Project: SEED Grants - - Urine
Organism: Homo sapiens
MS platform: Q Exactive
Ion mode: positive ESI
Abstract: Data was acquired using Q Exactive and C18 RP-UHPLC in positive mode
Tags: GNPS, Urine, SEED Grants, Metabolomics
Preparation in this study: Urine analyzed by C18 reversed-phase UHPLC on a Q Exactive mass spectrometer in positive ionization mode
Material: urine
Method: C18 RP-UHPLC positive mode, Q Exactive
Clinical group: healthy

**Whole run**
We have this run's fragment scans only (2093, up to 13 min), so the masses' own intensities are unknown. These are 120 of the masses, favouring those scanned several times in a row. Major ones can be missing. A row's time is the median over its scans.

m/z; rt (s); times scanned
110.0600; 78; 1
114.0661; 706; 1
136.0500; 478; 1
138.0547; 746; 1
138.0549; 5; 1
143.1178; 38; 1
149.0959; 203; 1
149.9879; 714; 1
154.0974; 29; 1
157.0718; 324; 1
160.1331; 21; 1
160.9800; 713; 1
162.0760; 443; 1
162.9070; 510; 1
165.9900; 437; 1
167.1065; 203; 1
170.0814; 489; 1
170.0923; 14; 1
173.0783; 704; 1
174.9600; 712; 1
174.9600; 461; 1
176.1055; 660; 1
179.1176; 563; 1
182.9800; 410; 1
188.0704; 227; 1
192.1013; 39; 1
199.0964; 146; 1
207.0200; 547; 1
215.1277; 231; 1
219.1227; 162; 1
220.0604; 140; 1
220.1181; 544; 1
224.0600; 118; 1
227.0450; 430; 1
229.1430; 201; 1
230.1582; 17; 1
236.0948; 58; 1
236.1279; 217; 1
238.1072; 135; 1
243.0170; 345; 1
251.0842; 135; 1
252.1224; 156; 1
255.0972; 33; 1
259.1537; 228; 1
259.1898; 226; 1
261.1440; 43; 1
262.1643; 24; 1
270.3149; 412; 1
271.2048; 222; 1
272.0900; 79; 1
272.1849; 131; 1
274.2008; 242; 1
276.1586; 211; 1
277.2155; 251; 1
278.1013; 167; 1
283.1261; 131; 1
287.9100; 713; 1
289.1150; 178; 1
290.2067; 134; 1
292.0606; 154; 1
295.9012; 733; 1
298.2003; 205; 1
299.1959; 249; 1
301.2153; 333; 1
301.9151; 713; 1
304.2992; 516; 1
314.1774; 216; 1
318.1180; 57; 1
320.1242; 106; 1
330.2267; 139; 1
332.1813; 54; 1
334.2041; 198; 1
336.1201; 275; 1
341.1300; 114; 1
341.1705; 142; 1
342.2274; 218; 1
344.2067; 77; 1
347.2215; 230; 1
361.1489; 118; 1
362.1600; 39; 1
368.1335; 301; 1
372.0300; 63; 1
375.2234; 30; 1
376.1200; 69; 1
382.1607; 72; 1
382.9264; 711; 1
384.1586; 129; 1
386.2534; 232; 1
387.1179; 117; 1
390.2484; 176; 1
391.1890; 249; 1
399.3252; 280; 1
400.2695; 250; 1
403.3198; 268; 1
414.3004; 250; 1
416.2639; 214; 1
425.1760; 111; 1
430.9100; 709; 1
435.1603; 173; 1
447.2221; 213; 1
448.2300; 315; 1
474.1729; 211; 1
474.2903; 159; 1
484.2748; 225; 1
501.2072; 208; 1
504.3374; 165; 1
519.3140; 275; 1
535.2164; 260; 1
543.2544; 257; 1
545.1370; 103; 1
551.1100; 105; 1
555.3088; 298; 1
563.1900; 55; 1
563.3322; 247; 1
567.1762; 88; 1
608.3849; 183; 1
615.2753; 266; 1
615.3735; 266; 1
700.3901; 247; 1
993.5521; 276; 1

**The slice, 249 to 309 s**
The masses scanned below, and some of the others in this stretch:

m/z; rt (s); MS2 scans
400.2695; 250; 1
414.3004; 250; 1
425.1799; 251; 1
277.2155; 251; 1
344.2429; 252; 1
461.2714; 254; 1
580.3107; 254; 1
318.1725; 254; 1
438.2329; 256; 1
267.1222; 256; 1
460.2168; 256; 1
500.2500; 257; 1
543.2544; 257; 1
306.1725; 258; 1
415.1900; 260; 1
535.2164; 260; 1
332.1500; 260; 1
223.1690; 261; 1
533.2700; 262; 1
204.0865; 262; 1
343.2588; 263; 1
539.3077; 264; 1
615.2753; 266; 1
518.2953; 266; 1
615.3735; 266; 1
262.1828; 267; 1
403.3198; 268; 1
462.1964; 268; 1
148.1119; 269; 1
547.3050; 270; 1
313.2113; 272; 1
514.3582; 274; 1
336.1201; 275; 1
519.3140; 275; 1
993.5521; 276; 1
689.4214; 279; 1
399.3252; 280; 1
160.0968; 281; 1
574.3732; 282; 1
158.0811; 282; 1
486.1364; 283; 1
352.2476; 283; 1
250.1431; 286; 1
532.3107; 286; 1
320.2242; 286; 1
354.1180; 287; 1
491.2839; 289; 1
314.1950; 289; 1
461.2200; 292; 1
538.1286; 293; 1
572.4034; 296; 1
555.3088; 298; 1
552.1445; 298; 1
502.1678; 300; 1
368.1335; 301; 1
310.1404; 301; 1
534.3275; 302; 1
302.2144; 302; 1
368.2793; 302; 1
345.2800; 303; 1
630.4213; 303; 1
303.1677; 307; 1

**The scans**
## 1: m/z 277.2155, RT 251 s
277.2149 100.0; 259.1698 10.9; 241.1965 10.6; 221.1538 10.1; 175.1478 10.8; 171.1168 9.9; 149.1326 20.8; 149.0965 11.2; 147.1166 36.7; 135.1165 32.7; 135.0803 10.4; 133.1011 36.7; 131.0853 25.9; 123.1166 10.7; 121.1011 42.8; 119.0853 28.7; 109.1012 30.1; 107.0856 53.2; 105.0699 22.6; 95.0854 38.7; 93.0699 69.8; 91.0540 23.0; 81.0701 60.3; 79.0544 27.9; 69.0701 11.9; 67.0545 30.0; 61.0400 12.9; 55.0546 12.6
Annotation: Composition C18H29O2+; not identified further.
Peak formulas, by exact mass: 277.2149 precursor; 221.1538 C14H21O2+ (C4H8 lost); 175.1478 C13H19+ (C5H10O2 lost); 149.1326 C11H17+ (C7H12O2 lost); 149.0965 C10H13O+ (C8H16O lost); 147.1166 C11H15+ (C7H14O2 lost); 135.1165 C10H15+ (C8H14O2 lost); 135.0803 C9H11O+ (C9H18O lost); 133.1011 C10H13+ (C8H16O2 lost); 131.0853 C10H11+ (C8H18O2 lost); 123.1166 C9H15+ (C9H14O2 lost); 121.1011 C9H13+ (C9H16O2 lost); 119.0853 C9H11+ (C9H18O2 lost); 109.1012 C8H13+ (C10H16O2 lost); 107.0856 C8H11+ (C10H18O2 lost); 105.0699 C8H9+ (C10H20O2 lost); 95.0854 C7H11+ (C11H18O2 lost); 93.0699 C7H9+ (C11H20O2 lost); 91.0540 C7H7+ (C11H22O2 lost); 81.0701 C6H9+ (C12H20O2 lost); 79.0544 C6H7+ (C12H22O2 lost); 69.0701 C5H9+; 67.0545 C5H7+; 55.0546 C4H7+

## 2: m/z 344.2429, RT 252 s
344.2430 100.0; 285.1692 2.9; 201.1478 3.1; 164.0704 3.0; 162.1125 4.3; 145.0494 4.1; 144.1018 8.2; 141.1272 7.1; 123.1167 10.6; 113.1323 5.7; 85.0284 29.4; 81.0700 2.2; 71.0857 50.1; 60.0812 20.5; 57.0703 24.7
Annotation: Lipid: CAR 11:1;O (C18H33NO5, [M+H]+).
Peak formulas, by exact mass: 344.2430 precursor; 285.1692 C15H25O5+ (C3H9N lost); 201.1478 C11H21O3+ (C7H13NO2 lost); 164.0704 C9H10NO2+; 162.1125 C7H16NO3+ (C11H18O2 lost); 145.0494 C6H9O4+ (C12H25NO lost); 144.1018 C7H14NO2+; 141.1272 C9H17O+; 123.1167 C9H15+; 113.1323 C8H17+; 85.0284 C4H5O2+; 81.0700 C6H9+; 71.0857 C5H11+; 60.0812 C3H10N+; 57.0703 C4H9+

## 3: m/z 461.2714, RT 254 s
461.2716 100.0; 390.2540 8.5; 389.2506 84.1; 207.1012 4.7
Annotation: C21H42NaO9+; most likely C21H42O9 as [M+Na]+. No structure assigned. Another ion of the same compound would help confirm this.
Peak formulas, by exact mass: 461.2716 precursor; 389.2506 C18H38NaO7+ (C3H4O2 lost); 207.1012 C12H15O3+

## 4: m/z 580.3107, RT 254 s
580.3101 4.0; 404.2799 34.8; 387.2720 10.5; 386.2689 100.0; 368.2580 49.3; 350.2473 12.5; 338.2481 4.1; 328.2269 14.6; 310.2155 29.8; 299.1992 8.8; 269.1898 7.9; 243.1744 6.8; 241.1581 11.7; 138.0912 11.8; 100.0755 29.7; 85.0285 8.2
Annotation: Composition C30H46NO10+; not identified further.
Peak formulas, by exact mass: 580.3101 precursor; 404.2799 C24H38NO4+ (C6H8O6 lost); 386.2689 C24H36NO3+ (C6H10O7 lost); 368.2580 C24H34NO2+; 350.2473 C24H32NO+; 338.2481 C23H32NO+; 328.2269 C21H30NO2+; 310.2155 C21H28NO+; 299.1992 C20H27O2+; 269.1898 C19H25O+; 243.1744 C17H23O+; 241.1581 C17H21O+; 138.0912 C8H12NO+; 100.0755 C5H10NO+; 85.0285 C4H5O2+

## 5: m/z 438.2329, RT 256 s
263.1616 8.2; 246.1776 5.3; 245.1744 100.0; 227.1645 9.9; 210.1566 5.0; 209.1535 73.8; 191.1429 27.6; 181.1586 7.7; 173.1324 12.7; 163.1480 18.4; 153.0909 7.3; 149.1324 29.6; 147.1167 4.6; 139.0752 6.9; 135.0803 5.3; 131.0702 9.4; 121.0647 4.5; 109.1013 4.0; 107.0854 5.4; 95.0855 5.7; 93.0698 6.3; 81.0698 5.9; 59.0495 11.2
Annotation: C19H36NO10+; most likely C19H32O10 as [M+NH4]+. No structure assigned.
Peak formulas, by exact mass: 245.1744 C13H25O4+ (C6H11NO6 lost); 227.1645 C13H23O3+; 209.1535 C13H21O2+; 191.1429 C13H19O+; 181.1586 C12H21O+; 173.1324 C13H17+; 163.1480 C12H19+; 153.0909 C9H13O2+; 149.1324 C11H17+; 147.1167 C11H15+; 139.0752 C8H11O2+; 135.0803 C9H11O+; 131.0702 C6H11O3+; 121.0647 C8H9O+; 109.1013 C8H13+; 107.0854 C8H11+; 95.0855 C7H11+; 93.0698 C7H9+; 81.0698 C6H9+; 59.0495 C3H7O+

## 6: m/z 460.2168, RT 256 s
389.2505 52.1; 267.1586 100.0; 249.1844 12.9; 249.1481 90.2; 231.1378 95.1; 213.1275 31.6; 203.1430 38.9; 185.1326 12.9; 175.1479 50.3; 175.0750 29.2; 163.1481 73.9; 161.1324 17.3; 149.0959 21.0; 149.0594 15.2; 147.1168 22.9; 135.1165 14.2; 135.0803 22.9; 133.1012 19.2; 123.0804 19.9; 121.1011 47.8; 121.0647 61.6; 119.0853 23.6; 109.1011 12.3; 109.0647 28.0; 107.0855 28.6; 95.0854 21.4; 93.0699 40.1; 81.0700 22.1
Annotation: C21H34NO10+; most likely C21H30O10 as [M+NH4]+. No structure assigned.
Peak formulas, by exact mass: 267.1586 C15H23O4+ (C6H11NO6 lost); 249.1844 C16H25O2+; 249.1481 C15H21O3+; 231.1378 C15H19O2+; 213.1275 C15H17O+; 203.1430 C14H19O+; 185.1326 C14H17+; 175.1479 C13H19+; 175.0750 C11H11O2+; 163.1481 C12H19+; 161.1324 C12H17+; 149.0959 C10H13O+; 149.0594 C9H9O2+; 147.1168 C11H15+; 135.1165 C10H15+; 135.0803 C9H11O+; 133.1012 C10H13+; 123.0804 C8H11O+; 121.1011 C9H13+; 121.0647 C8H9O+; 119.0853 C9H11+; 109.1011 C8H13+; 109.0647 C7H9O+; 107.0855 C8H11+; 95.0854 C7H11+; 93.0699 C7H9+; 81.0700 C6H9+

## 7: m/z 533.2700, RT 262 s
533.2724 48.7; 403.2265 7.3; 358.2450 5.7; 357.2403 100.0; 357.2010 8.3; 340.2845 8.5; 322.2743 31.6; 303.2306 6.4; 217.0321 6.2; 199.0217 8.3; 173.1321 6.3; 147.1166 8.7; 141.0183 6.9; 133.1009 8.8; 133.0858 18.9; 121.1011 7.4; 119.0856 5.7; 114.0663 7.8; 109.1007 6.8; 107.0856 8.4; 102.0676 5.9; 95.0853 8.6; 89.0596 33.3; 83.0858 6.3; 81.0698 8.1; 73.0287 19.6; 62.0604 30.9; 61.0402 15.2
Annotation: C27H42NaO9+; most likely C27H42O9 as [M+Na]+. No structure assigned.
Peak formulas, by exact mass: 533.2724 precursor; 357.2403 C21H34NaO3+ (C6H8O6 lost); 217.0321 C6H10NaO7+; 199.0217 C6H8NaO6+; 173.1321 C13H17+; 147.1166 C11H15+; 141.0183 C6H5O4+; 133.1009 C10H13+; 133.0858 C6H13O3+; 121.1011 C9H13+; 119.0856 C9H11+; 109.1007 C8H13+; 107.0856 C8H11+; 95.0853 C7H11+; 89.0596 C4H9O2+; 83.0858 C6H11+; 81.0698 C6H9+; 73.0287 C3H5O2+

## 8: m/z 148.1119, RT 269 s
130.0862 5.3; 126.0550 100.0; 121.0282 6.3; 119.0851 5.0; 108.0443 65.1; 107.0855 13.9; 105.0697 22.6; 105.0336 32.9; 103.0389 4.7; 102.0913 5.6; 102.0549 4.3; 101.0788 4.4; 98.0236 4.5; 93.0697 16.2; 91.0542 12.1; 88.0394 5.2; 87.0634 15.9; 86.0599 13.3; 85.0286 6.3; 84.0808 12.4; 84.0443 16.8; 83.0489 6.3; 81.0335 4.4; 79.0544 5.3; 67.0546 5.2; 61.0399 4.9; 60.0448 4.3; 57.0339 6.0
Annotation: Best ion formula, uncertain: C10H14N+. Much of the strong signal is not assigned to this ion.

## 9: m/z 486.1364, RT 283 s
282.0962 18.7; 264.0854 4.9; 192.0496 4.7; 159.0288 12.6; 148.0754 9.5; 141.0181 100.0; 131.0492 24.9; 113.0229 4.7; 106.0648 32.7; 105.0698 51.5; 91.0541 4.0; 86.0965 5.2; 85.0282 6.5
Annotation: Tentative formulas, best first: C17H29NO13P+, score 0.31; C22H25NNaO10+, score 0.09. Small ions: 106.0648 C7H8N+, 105.0698 C8H9+, 86.0965 C5H12N+, 85.0282 C4H5O2+.

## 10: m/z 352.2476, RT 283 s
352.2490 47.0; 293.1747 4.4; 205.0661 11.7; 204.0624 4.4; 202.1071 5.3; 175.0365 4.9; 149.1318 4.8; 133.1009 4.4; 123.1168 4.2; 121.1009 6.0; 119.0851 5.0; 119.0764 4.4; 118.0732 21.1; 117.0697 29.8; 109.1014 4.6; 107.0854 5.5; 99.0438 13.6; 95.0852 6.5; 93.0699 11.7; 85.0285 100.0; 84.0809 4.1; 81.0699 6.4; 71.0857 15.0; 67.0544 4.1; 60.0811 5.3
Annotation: acylcarnitine; CAR 13:3; C20H33NO4; [M+H]+. Double-bond position and branching are not determined.
Peak formulas, by exact mass: 352.2490 precursor; 293.1747 C17H25O4+ (C3H9N lost); 202.1071 C9H16NO4+ (C11H18 lost); 149.1318 C11H17+; 133.1009 C10H13+; 123.1168 C9H15+; 121.1009 C9H13+; 119.0851 C9H11+; 117.0697 C9H9+; 109.1014 C8H13+; 107.0854 C8H11+; 99.0438 C5H7O2+; 95.0852 C7H11+; 93.0699 C7H9+; 85.0285 C4H5O2+; 84.0809 C5H10N+; 81.0699 C6H9+; 71.0857 C5H11+; 67.0544 C5H7+; 60.0811 C3H10N+

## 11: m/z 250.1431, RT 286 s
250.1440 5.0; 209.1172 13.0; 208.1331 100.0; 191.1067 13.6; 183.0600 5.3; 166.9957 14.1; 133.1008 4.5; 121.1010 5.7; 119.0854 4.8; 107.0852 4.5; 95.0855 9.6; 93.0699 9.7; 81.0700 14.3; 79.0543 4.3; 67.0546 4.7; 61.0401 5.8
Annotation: Composition C14H20NO3+; not identified further.
Peak formulas, by exact mass: 250.1440 precursor; 209.1172 C12H17O3+ (C2H3N lost); 208.1331 C12H18NO2+ (C2H2O lost); 191.1067 C12H15O2+ (C2H5NO lost); 133.1008 C10H13+ (C4H7NO3 lost); 121.1010 C9H13+ (C5H7NO3 lost); 119.0854 C9H11+ (C5H9NO3 lost); 107.0852 C8H11+ (C6H9NO3 lost); 95.0855 C7H11+ (C7H9NO3 lost); 93.0699 C7H9+ (C7H11NO3 lost); 81.0700 C6H9+ (C8H11NO3 lost); 79.0543 C6H7+ (C8H13NO3 lost); 67.0546 C5H7+ (C9H13NO3 lost)

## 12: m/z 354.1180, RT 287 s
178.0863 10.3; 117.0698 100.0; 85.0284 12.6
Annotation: Precursor ion composition C16H20NO8+; no structure assigned.
Peak formulas, by exact mass: 178.0863 C10H12NO2+ (C6H8O6 lost); 117.0698 C9H9+; 85.0284 C4H5O2+

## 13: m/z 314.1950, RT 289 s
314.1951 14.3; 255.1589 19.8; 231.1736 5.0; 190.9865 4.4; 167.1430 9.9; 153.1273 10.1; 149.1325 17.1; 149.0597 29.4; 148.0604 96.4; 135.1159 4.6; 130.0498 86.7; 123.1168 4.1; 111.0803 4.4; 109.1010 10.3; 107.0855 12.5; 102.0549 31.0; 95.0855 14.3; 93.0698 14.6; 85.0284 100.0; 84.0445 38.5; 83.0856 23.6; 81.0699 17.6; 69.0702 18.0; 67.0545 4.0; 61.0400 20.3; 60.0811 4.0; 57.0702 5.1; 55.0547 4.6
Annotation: Composition C16H28NO5+; not identified further.
Peak formulas, by exact mass: 314.1951 precursor; 255.1589 C14H23O4+ (C2H5NO lost); 167.1430 C11H19O+ (C5H9NO4 lost); 153.1273 C10H17O+ (C6H11NO4 lost); 149.1325 C11H17+ (C5H11NO5 lost); 149.0597 C9H9O2+; 148.0604 C5H10NO4+ (C11H18O lost); 135.1159 C10H15+ (C6H13NO5 lost); 130.0498 C5H8NO3+ (C11H20O2 lost); 123.1168 C9H15+ (C7H13NO5 lost); 111.0803 C7H11O+; 109.1010 C8H13+; 107.0855 C8H11+; 102.0549 C4H8NO2+; 95.0855 C7H11+; 93.0698 C7H9+; 85.0284 C4H5O2+; 84.0445 C4H6NO+; 83.0856 C6H11+; 81.0699 C6H9+; 69.0702 C5H9+; 67.0545 C5H7+; 60.0811 C3H10N+; 57.0702 C4H9+; 55.0547 C4H7+

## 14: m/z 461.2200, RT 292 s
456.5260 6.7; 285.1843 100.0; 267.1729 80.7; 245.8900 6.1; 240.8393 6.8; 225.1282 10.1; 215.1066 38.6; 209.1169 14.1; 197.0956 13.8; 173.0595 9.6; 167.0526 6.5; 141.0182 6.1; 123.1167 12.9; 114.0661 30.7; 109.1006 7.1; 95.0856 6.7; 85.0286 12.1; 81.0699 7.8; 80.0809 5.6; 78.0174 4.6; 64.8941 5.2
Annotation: Small ions: 123.1167 C9H15+, 114.0661 C4H8N3O+, 109.1006 C8H13+, 95.0856 C7H11+, 85.0286 C4H5O2+, 81.0699 C6H9+.

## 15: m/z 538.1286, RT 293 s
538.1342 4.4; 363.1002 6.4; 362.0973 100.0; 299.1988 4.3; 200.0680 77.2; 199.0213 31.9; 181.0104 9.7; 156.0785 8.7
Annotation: Tentative formulas, best first: C26H29KNO7S+, score 0.19. Precursor loses C6H8O6 to 362.0973.

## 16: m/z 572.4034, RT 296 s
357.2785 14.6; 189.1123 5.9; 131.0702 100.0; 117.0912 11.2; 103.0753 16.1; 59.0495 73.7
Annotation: C27H58NO11+; most likely C27H54O11 as [M+NH4]+. No structure assigned.
Ranked candidates for C27H54O11 [M+NH4]+: CC(O)COC(C)COC(C)COC(C)COC(C)COC(C)COC(C)COC(C)COC(C)C(=O)O (in silico) 0.10; CC(O)COC(C)COC(C)COC(C)C(=O)OC(C)COC(C)COC(C)COC(C)COC(C)CO 0.08; CC(O)COC(C)COC(C)COC(C)COC(C)COC(C)COC(C)COC(C)COCCC(=O)O 0.07; not listed 0.75
Peak formulas, by exact mass: 189.1123 C9H17O4+; 131.0702 C6H11O3+; 117.0912 C6H13O2+; 103.0753 C5H11O2+; 59.0495 C3H7O+

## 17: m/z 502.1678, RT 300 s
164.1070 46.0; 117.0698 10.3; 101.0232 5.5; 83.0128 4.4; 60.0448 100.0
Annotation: Tentative formulas, best first: C23H29NNaO10+, score 0.37; C25H28NO10+, score 0.10. Small ions: 164.1070 C10H14NO+, 117.0698 C9H9+, 101.0232 C4H5O3+, 60.0448 C2H6NO+.

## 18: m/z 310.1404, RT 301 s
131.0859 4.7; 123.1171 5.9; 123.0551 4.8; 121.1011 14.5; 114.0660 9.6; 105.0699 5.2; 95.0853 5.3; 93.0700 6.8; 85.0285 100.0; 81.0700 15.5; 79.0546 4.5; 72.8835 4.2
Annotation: Tentative formulas, best first: C14H20N3O5+, score 0.13. Small ions: 123.1171 C9H15+, 121.1011 C9H13+, 114.0660 C4H8N3O+, 105.0699 C8H9+, 95.0853 C7H11+, 93.0700 C7H9+, 85.0285 C4H5O2+, 81.0700 C6H9+.

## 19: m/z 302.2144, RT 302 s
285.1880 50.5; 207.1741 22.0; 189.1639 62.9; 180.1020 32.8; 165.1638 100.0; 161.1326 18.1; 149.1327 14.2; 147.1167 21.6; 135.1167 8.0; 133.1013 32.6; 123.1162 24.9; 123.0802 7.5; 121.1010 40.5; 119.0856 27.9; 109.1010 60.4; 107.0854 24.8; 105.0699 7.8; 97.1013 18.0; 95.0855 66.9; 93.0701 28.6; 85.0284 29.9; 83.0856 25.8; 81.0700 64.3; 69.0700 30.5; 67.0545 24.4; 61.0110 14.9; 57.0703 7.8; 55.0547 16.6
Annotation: Best ion formula, uncertain: C16H32NO2S+.
Peak formulas, by exact mass: 285.1880 C16H29O2S+ (NH3 lost); 207.1741 C14H23O+; 189.1639 C14H21+; 165.1638 C12H21+ (C4H11NO2S lost); 161.1326 C12H17+; 149.1327 C11H17+; 147.1167 C11H15+; 135.1167 C10H15+; 133.1013 C10H13+; 123.1162 C9H15+ (C7H17NO2S lost); 123.0802 C8H11O+; 121.1010 C9H13+; 119.0856 C9H11+; 109.1010 C8H13+ (C8H19NO2S lost); 107.0854 C8H11+; 105.0699 C8H9+; 97.1013 C7H13+; 95.0855 C7H11+; 93.0701 C7H9+; 85.0284 C4H5O2+; 83.0856 C6H11+; 81.0700 C6H9+; 69.0700 C5H9+; 67.0545 C5H7+; 61.0110 C2H5S+; 57.0703 C4H9+; 55.0547 C4H7+

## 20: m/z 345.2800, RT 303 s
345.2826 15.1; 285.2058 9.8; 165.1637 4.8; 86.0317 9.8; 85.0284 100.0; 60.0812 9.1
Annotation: Tentative formulas, best first: C23H37O2+, score 0.21. Small ions: 85.0284 C4H5O2+, 60.0812 C3H10N+.

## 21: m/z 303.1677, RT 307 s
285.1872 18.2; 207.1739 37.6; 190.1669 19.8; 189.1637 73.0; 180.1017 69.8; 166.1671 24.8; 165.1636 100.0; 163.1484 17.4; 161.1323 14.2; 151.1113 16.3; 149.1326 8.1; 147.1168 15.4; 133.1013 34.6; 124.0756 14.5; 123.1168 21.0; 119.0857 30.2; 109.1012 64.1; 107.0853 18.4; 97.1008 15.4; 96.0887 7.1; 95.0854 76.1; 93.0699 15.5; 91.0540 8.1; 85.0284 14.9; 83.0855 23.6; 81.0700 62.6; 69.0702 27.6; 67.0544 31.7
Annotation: Small ions: 165.1636 C12H21+, 163.1484 C12H19+, 161.1323 C12H17+, 149.1326 C11H17+, 147.1168 C11H15+, 133.1013 C10H13+, 123.1168 C9H15+, 119.0857 C9H11+, 109.1012 C8H13+, 107.0853 C8H11+, 97.1008 C7H13+, 95.0854 C7H11+, 93.0699 C7H9+, 91.0540 C7H7+, 85.0284 C4H5O2+, 83.0855 C6H11+, 81.0700 C6H9+, 69.0702 C5H9+, 67.0544 C5H7+.

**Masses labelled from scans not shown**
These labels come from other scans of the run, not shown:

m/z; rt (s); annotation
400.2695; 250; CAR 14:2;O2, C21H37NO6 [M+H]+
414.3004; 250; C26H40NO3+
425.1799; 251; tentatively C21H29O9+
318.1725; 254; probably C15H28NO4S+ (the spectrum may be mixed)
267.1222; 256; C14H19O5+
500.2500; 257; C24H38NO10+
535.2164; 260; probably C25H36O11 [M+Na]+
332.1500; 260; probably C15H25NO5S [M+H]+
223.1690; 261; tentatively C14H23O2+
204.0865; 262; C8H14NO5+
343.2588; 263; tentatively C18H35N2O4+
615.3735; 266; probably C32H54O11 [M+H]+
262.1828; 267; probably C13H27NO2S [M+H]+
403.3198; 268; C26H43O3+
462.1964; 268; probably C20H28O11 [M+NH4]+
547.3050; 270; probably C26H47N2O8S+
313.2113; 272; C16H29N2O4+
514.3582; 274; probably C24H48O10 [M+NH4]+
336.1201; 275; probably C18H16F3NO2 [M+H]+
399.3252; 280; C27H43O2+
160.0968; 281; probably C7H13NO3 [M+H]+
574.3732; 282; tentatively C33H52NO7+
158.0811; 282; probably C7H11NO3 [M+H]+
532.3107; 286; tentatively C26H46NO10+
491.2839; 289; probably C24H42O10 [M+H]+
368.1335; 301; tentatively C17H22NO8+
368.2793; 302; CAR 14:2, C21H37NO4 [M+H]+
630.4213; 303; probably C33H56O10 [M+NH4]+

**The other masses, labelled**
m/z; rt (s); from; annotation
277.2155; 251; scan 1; C18H29O2+
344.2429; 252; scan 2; CAR 11:1;O, C18H33NO5 [M+H]+
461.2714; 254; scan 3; probably C21H42O9 [M+Na]+
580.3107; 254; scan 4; C30H46NO10+
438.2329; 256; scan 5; probably C19H32O10 [M+NH4]+
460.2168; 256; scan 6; probably C21H30O10 [M+NH4]+
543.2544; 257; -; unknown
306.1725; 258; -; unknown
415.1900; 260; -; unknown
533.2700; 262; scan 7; probably C27H42O9 [M+Na]+
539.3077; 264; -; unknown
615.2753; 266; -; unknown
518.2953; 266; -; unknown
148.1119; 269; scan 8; tentatively C10H14N+ (the spectrum may be mixed)
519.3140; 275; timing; probably [M+Na]+ of the molecule that gives 514.3582 (C24H48O10)
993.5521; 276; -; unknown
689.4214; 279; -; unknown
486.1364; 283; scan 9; unknown
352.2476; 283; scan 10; CAR 13:3, C20H33NO4 [M+H]+
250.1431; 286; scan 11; C14H20NO3+
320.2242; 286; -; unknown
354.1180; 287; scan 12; C16H20NO8+
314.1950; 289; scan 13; C16H28NO5+
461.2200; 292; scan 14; unknown
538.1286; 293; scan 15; unknown
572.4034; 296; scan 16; probably C27H54O11 [M+NH4]+
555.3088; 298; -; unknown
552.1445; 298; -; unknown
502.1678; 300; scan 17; unknown
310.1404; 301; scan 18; unknown
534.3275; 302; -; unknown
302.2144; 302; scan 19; tentatively C16H32NO2S+
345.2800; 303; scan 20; unknown
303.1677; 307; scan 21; unknown

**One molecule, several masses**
- At 274 s, 2 masses probably come from one molecule, C24H48O10: 514.3582 [M+NH4]+ and 519.3140 [M+Na]+.